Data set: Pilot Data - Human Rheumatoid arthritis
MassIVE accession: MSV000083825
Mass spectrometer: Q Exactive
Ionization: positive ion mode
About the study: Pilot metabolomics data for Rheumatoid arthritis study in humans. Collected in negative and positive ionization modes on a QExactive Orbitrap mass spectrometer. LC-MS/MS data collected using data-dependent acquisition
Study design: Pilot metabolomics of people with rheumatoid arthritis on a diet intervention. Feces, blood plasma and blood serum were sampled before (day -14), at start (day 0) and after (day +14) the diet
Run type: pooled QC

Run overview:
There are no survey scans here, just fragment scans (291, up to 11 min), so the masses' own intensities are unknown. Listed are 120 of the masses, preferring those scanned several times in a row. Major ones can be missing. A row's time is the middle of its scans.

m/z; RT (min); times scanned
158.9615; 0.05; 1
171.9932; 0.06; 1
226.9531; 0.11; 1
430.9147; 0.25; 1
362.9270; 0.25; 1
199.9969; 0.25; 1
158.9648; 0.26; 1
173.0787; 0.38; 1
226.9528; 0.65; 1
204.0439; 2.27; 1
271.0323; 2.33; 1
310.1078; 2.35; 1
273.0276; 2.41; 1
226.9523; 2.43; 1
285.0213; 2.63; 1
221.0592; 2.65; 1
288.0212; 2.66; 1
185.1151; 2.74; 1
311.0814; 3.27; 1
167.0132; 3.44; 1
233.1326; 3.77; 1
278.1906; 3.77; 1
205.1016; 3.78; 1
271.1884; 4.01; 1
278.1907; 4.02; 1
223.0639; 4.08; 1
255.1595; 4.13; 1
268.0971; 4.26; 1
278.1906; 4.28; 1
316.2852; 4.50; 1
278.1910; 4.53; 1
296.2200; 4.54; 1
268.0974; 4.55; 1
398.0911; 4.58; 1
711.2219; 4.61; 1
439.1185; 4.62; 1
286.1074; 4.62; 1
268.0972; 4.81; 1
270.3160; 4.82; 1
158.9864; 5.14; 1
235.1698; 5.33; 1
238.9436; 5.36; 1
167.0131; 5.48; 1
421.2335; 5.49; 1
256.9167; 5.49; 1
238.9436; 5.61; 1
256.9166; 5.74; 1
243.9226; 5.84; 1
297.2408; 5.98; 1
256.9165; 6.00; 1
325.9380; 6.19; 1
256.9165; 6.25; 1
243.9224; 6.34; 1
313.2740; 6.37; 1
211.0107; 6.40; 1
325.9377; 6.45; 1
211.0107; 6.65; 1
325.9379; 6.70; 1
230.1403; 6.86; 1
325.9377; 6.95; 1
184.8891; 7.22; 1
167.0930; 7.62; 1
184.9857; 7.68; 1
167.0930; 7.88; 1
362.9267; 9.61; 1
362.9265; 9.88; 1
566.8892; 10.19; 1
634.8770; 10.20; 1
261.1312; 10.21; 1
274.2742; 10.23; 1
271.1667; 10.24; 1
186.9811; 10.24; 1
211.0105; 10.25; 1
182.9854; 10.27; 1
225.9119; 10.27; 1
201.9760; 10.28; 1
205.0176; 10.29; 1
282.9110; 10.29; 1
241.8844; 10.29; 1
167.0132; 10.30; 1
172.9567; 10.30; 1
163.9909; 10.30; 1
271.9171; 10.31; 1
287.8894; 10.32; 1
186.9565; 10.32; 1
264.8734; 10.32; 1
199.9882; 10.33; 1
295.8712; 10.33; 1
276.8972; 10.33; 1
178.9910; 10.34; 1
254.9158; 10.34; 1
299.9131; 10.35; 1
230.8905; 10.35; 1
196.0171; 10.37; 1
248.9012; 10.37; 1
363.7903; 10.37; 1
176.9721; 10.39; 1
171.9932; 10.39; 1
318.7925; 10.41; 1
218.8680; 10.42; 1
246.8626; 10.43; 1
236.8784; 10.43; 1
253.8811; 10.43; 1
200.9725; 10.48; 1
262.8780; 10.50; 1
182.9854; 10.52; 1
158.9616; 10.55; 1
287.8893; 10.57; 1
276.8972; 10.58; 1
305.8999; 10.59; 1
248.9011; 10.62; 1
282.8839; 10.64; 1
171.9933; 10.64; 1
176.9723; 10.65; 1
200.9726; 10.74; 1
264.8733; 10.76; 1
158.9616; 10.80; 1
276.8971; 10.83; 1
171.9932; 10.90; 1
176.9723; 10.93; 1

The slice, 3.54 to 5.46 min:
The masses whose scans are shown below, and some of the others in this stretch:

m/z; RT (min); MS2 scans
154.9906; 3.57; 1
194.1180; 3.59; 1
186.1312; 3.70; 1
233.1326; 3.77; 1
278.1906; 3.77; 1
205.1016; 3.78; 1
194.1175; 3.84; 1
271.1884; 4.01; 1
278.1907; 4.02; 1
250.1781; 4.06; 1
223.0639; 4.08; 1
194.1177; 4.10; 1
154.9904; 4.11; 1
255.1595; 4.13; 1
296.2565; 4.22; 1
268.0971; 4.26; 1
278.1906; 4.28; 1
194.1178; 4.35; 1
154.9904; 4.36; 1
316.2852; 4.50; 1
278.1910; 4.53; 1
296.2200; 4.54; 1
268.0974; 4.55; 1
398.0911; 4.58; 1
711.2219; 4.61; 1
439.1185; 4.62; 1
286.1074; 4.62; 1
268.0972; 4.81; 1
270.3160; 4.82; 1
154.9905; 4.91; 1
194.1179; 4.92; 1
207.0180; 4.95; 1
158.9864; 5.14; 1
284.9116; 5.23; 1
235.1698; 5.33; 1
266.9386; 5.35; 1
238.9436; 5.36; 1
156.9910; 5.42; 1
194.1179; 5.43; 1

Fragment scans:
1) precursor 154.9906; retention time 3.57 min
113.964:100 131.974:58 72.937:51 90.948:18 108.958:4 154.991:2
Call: Reads as inorganic or metal-containing ion. Estimated probability 0.80.

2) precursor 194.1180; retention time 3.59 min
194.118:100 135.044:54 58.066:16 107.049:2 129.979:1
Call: [M]+ of C11H16NO2; best candidate, uncertain: (4-carboxyphenyl)methyl-trimethylazanium, C[N+](C)(C)Cc1ccc(C(=O)O)cc1. Estimated probability 0.58.
Ranked candidates for C11H16NO2 [M]+: (4-carboxyphenyl)methyl-trimethylazanium, C[N+](C)(C)Cc1ccc(C(=O)O)cc1 (58%); (3-carboxyphenyl)methyl-trimethylazanium, C[N+](C)(C)Cc1cccc(C(=O)O)c1 (6%); none of these (36%)
Annotated peaks: m/z 58.066 C3H8N+ loss of C8H8O2; m/z 135.044 C8H7O2+ loss of C3H9N; m/z 194.118 precursor

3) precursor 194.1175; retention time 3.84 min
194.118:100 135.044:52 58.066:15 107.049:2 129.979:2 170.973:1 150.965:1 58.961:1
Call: [M]+ of C11H16NO2; best candidate, uncertain: (4-carboxyphenyl)methyl-trimethylazanium, C[N+](C)(C)Cc1ccc(C(=O)O)cc1. Estimated probability 0.58.
Ranked candidates for C11H16NO2 [M]+: (4-carboxyphenyl)methyl-trimethylazanium, C[N+](C)(C)Cc1ccc(C(=O)O)cc1 (58%); (3-carboxyphenyl)methyl-trimethylazanium, C[N+](C)(C)Cc1cccc(C(=O)O)c1 (6%); none of these (36%)
Annotated peaks: m/z 58.066 C3H8N+ loss of C8H8O2; m/z 107.049 C7H7O+ loss of C4H9NO; m/z 135.044 C8H7O2+ loss of C3H9N; m/z 194.118 precursor

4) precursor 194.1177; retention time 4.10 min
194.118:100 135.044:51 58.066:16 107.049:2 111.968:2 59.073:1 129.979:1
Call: [M]+ of C11H16NO2; best candidate, uncertain: (4-carboxyphenyl)methyl-trimethylazanium, C[N+](C)(C)Cc1ccc(C(=O)O)cc1. Estimated probability 0.58.
Ranked candidates for C11H16NO2 [M]+: (4-carboxyphenyl)methyl-trimethylazanium, C[N+](C)(C)Cc1ccc(C(=O)O)cc1 (58%); (3-carboxyphenyl)methyl-trimethylazanium, C[N+](C)(C)Cc1cccc(C(=O)O)c1 (6%); none of these (36%)
Annotated peaks: m/z 58.066 C3H8N+ loss of C8H8O2; m/z 107.049 C7H7O+ loss of C4H9NO; m/z 135.044 C8H7O2+ loss of C3H9N; m/z 194.118 precursor

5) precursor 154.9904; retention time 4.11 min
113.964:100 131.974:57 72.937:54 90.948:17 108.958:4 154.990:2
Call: Reads as inorganic or metal-containing ion. Estimated probability 0.80.

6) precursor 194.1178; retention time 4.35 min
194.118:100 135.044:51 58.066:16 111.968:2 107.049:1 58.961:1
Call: [M]+ of C11H16NO2; best candidate, uncertain: (4-carboxyphenyl)methyl-trimethylazanium, C[N+](C)(C)Cc1ccc(C(=O)O)cc1. Estimated probability 0.58.
Ranked candidates for C11H16NO2 [M]+: (4-carboxyphenyl)methyl-trimethylazanium, C[N+](C)(C)Cc1ccc(C(=O)O)cc1 (58%); (3-carboxyphenyl)methyl-trimethylazanium, C[N+](C)(C)Cc1cccc(C(=O)O)c1 (6%); none of these (36%)
Annotated peaks: m/z 58.066 C3H8N+ loss of C8H8O2; m/z 135.044 C8H7O2+ loss of C3H9N; m/z 194.118 precursor

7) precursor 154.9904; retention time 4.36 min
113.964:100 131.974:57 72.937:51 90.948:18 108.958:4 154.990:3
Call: Reads as inorganic or metal-containing ion. Estimated probability 0.80.

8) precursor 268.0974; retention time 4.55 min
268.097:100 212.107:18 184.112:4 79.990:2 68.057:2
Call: Composition C16H14NO3+; not identified further. Estimated probability 0.93.
Annotated peaks: m/z 79.990 C4O2+•; m/z 184.112 C13H14N+ loss of C3O3; m/z 212.107 C14H14NO+ loss of C2O2; m/z 268.097 precursor

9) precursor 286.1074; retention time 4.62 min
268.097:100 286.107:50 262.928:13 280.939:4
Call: Ion C16H16NO4+, likely [M+H]+ of C16H15NO4; structure open. Estimated probability 0.95.
Ranked candidates for C16H15NO4 [M+H]+: Coumarin 343, O=C(O)c1cc2cc3c4c(c2oc1=O)CCCN4CCC3 (46%); none of these (54%)
Annotated peaks: m/z 268.097 C16H14NO3+ loss of H2O; m/z 286.107 precursor

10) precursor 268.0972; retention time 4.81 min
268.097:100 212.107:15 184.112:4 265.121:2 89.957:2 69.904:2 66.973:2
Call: Best ion formula, uncertain: C16H14NO3+. Estimated probability 0.86.
Annotated peaks: m/z 184.112 C13H14N+ loss of C3O3; m/z 212.107 C14H14NO+ loss of C2O2; m/z 268.097 precursor

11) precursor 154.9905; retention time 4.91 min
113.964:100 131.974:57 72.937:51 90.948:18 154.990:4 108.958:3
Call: Reads as inorganic or metal-containing ion. Estimated probability 0.80.

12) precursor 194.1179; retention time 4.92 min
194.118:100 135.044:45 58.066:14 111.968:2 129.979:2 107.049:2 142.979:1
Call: [M]+ of C11H16NO2; best candidate, uncertain: (4-carboxyphenyl)methyl-trimethylazanium, C[N+](C)(C)Cc1ccc(C(=O)O)cc1. Estimated probability 0.58.
Ranked candidates for C11H16NO2 [M]+: (4-carboxyphenyl)methyl-trimethylazanium, C[N+](C)(C)Cc1ccc(C(=O)O)cc1 (58%); (3-carboxyphenyl)methyl-trimethylazanium, C[N+](C)(C)Cc1cccc(C(=O)O)c1 (6%); none of these (36%)
Annotated peaks: m/z 58.066 C3H8N+ loss of C8H8O2; m/z 107.049 C7H7O+ loss of C4H9NO; m/z 135.044 C8H7O2+ loss of C3H9N; m/z 194.118 precursor

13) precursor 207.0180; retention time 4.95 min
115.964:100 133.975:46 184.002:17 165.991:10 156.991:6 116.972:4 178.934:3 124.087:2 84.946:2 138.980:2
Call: Reads as inorganic or metal-containing ion. A better scan would help confirm this. Estimated probability 0.71.

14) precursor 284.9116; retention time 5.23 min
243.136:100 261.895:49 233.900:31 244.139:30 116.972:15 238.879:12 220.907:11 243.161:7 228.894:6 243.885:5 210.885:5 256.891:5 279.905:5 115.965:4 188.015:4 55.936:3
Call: Reads as inorganic or metal-containing ion. Estimated probability 0.80.

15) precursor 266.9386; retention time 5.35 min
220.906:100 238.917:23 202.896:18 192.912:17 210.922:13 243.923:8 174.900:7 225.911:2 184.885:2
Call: Reads as inorganic or metal-containing ion. Estimated probability 0.80.

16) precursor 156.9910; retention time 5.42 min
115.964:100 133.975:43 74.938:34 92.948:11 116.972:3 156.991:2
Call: Reads as inorganic or metal-containing ion. Estimated probability 0.80.

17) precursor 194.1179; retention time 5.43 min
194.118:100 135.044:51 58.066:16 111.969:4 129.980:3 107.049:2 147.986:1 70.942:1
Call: [M]+ of C11H16NO2; best candidate, uncertain: (4-carboxyphenyl)methyl-trimethylazanium, C[N+](C)(C)Cc1ccc(C(=O)O)cc1. Estimated probability 0.58.
Ranked candidates for C11H16NO2 [M]+: (4-carboxyphenyl)methyl-trimethylazanium, C[N+](C)(C)Cc1ccc(C(=O)O)cc1 (58%); (3-carboxyphenyl)methyl-trimethylazanium, C[N+](C)(C)Cc1cccc(C(=O)O)c1 (6%); none of these (36%)
Annotated peaks: m/z 58.066 C3H8N+ loss of C8H8O2; m/z 107.049 C7H7O+ loss of C4H9NO; m/z 135.044 C8H7O2+ loss of C3H9N; m/z 194.118 precursor

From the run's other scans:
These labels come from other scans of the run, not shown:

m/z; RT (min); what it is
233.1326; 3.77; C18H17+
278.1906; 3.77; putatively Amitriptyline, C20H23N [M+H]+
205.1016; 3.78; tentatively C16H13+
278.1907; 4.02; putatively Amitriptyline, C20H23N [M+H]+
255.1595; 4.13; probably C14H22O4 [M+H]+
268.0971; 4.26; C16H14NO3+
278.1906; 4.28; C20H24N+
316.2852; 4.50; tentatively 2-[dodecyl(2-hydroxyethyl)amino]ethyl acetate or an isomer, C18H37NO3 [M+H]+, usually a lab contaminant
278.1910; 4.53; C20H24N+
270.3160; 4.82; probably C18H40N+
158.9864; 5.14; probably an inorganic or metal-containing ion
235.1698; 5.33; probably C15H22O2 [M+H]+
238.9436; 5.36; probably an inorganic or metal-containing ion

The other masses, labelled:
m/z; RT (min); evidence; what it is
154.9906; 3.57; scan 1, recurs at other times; probably an inorganic or metal-containing ion (perhaps background, or a peak's tail)
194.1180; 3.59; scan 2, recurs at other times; tentatively (4-carboxyphenyl)methyl-trimethylazanium, C11H16NO2 [M]+, usually a lab contaminant (perhaps background, or a peak's tail)
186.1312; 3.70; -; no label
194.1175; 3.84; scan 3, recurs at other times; tentatively (4-carboxyphenyl)methyl-trimethylazanium, C11H16NO2 [M]+, usually a lab contaminant (perhaps background, or a peak's tail)
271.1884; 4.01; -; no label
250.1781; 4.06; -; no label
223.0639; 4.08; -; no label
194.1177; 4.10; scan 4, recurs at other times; tentatively (4-carboxyphenyl)methyl-trimethylazanium, C11H16NO2 [M]+, usually a lab contaminant (perhaps background, or a peak's tail)
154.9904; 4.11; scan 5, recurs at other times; probably an inorganic or metal-containing ion (perhaps background, or a peak's tail)
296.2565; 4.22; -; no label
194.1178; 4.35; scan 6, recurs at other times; tentatively (4-carboxyphenyl)methyl-trimethylazanium, C11H16NO2 [M]+, usually a lab contaminant (perhaps background, or a peak's tail)
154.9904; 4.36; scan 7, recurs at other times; probably an inorganic or metal-containing ion (perhaps background, or a peak's tail)
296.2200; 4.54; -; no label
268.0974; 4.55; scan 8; C16H14NO3+
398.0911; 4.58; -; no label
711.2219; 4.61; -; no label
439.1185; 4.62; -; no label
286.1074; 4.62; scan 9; probably C16H15NO4 [M+H]+
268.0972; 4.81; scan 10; tentatively C16H14NO3+
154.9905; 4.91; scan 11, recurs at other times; probably an inorganic or metal-containing ion (perhaps background, or a peak's tail)
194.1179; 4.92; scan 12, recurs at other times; tentatively (4-carboxyphenyl)methyl-trimethylazanium, C11H16NO2 [M]+, usually a lab contaminant (perhaps background, or a peak's tail)
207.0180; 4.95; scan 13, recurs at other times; probably an inorganic or metal-containing ion (perhaps background, or a peak's tail)
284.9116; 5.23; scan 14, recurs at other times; probably an inorganic or metal-containing ion (perhaps background, or a peak's tail)
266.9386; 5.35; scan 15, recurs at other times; probably an inorganic or metal-containing ion (perhaps background, or a peak's tail)
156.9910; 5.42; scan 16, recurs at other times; probably an inorganic or metal-containing ion (perhaps background, or a peak's tail)
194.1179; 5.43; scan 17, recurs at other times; tentatively (4-carboxyphenyl)methyl-trimethylazanium, C11H16NO2 [M]+, usually a lab contaminant (perhaps background, or a peak's tail)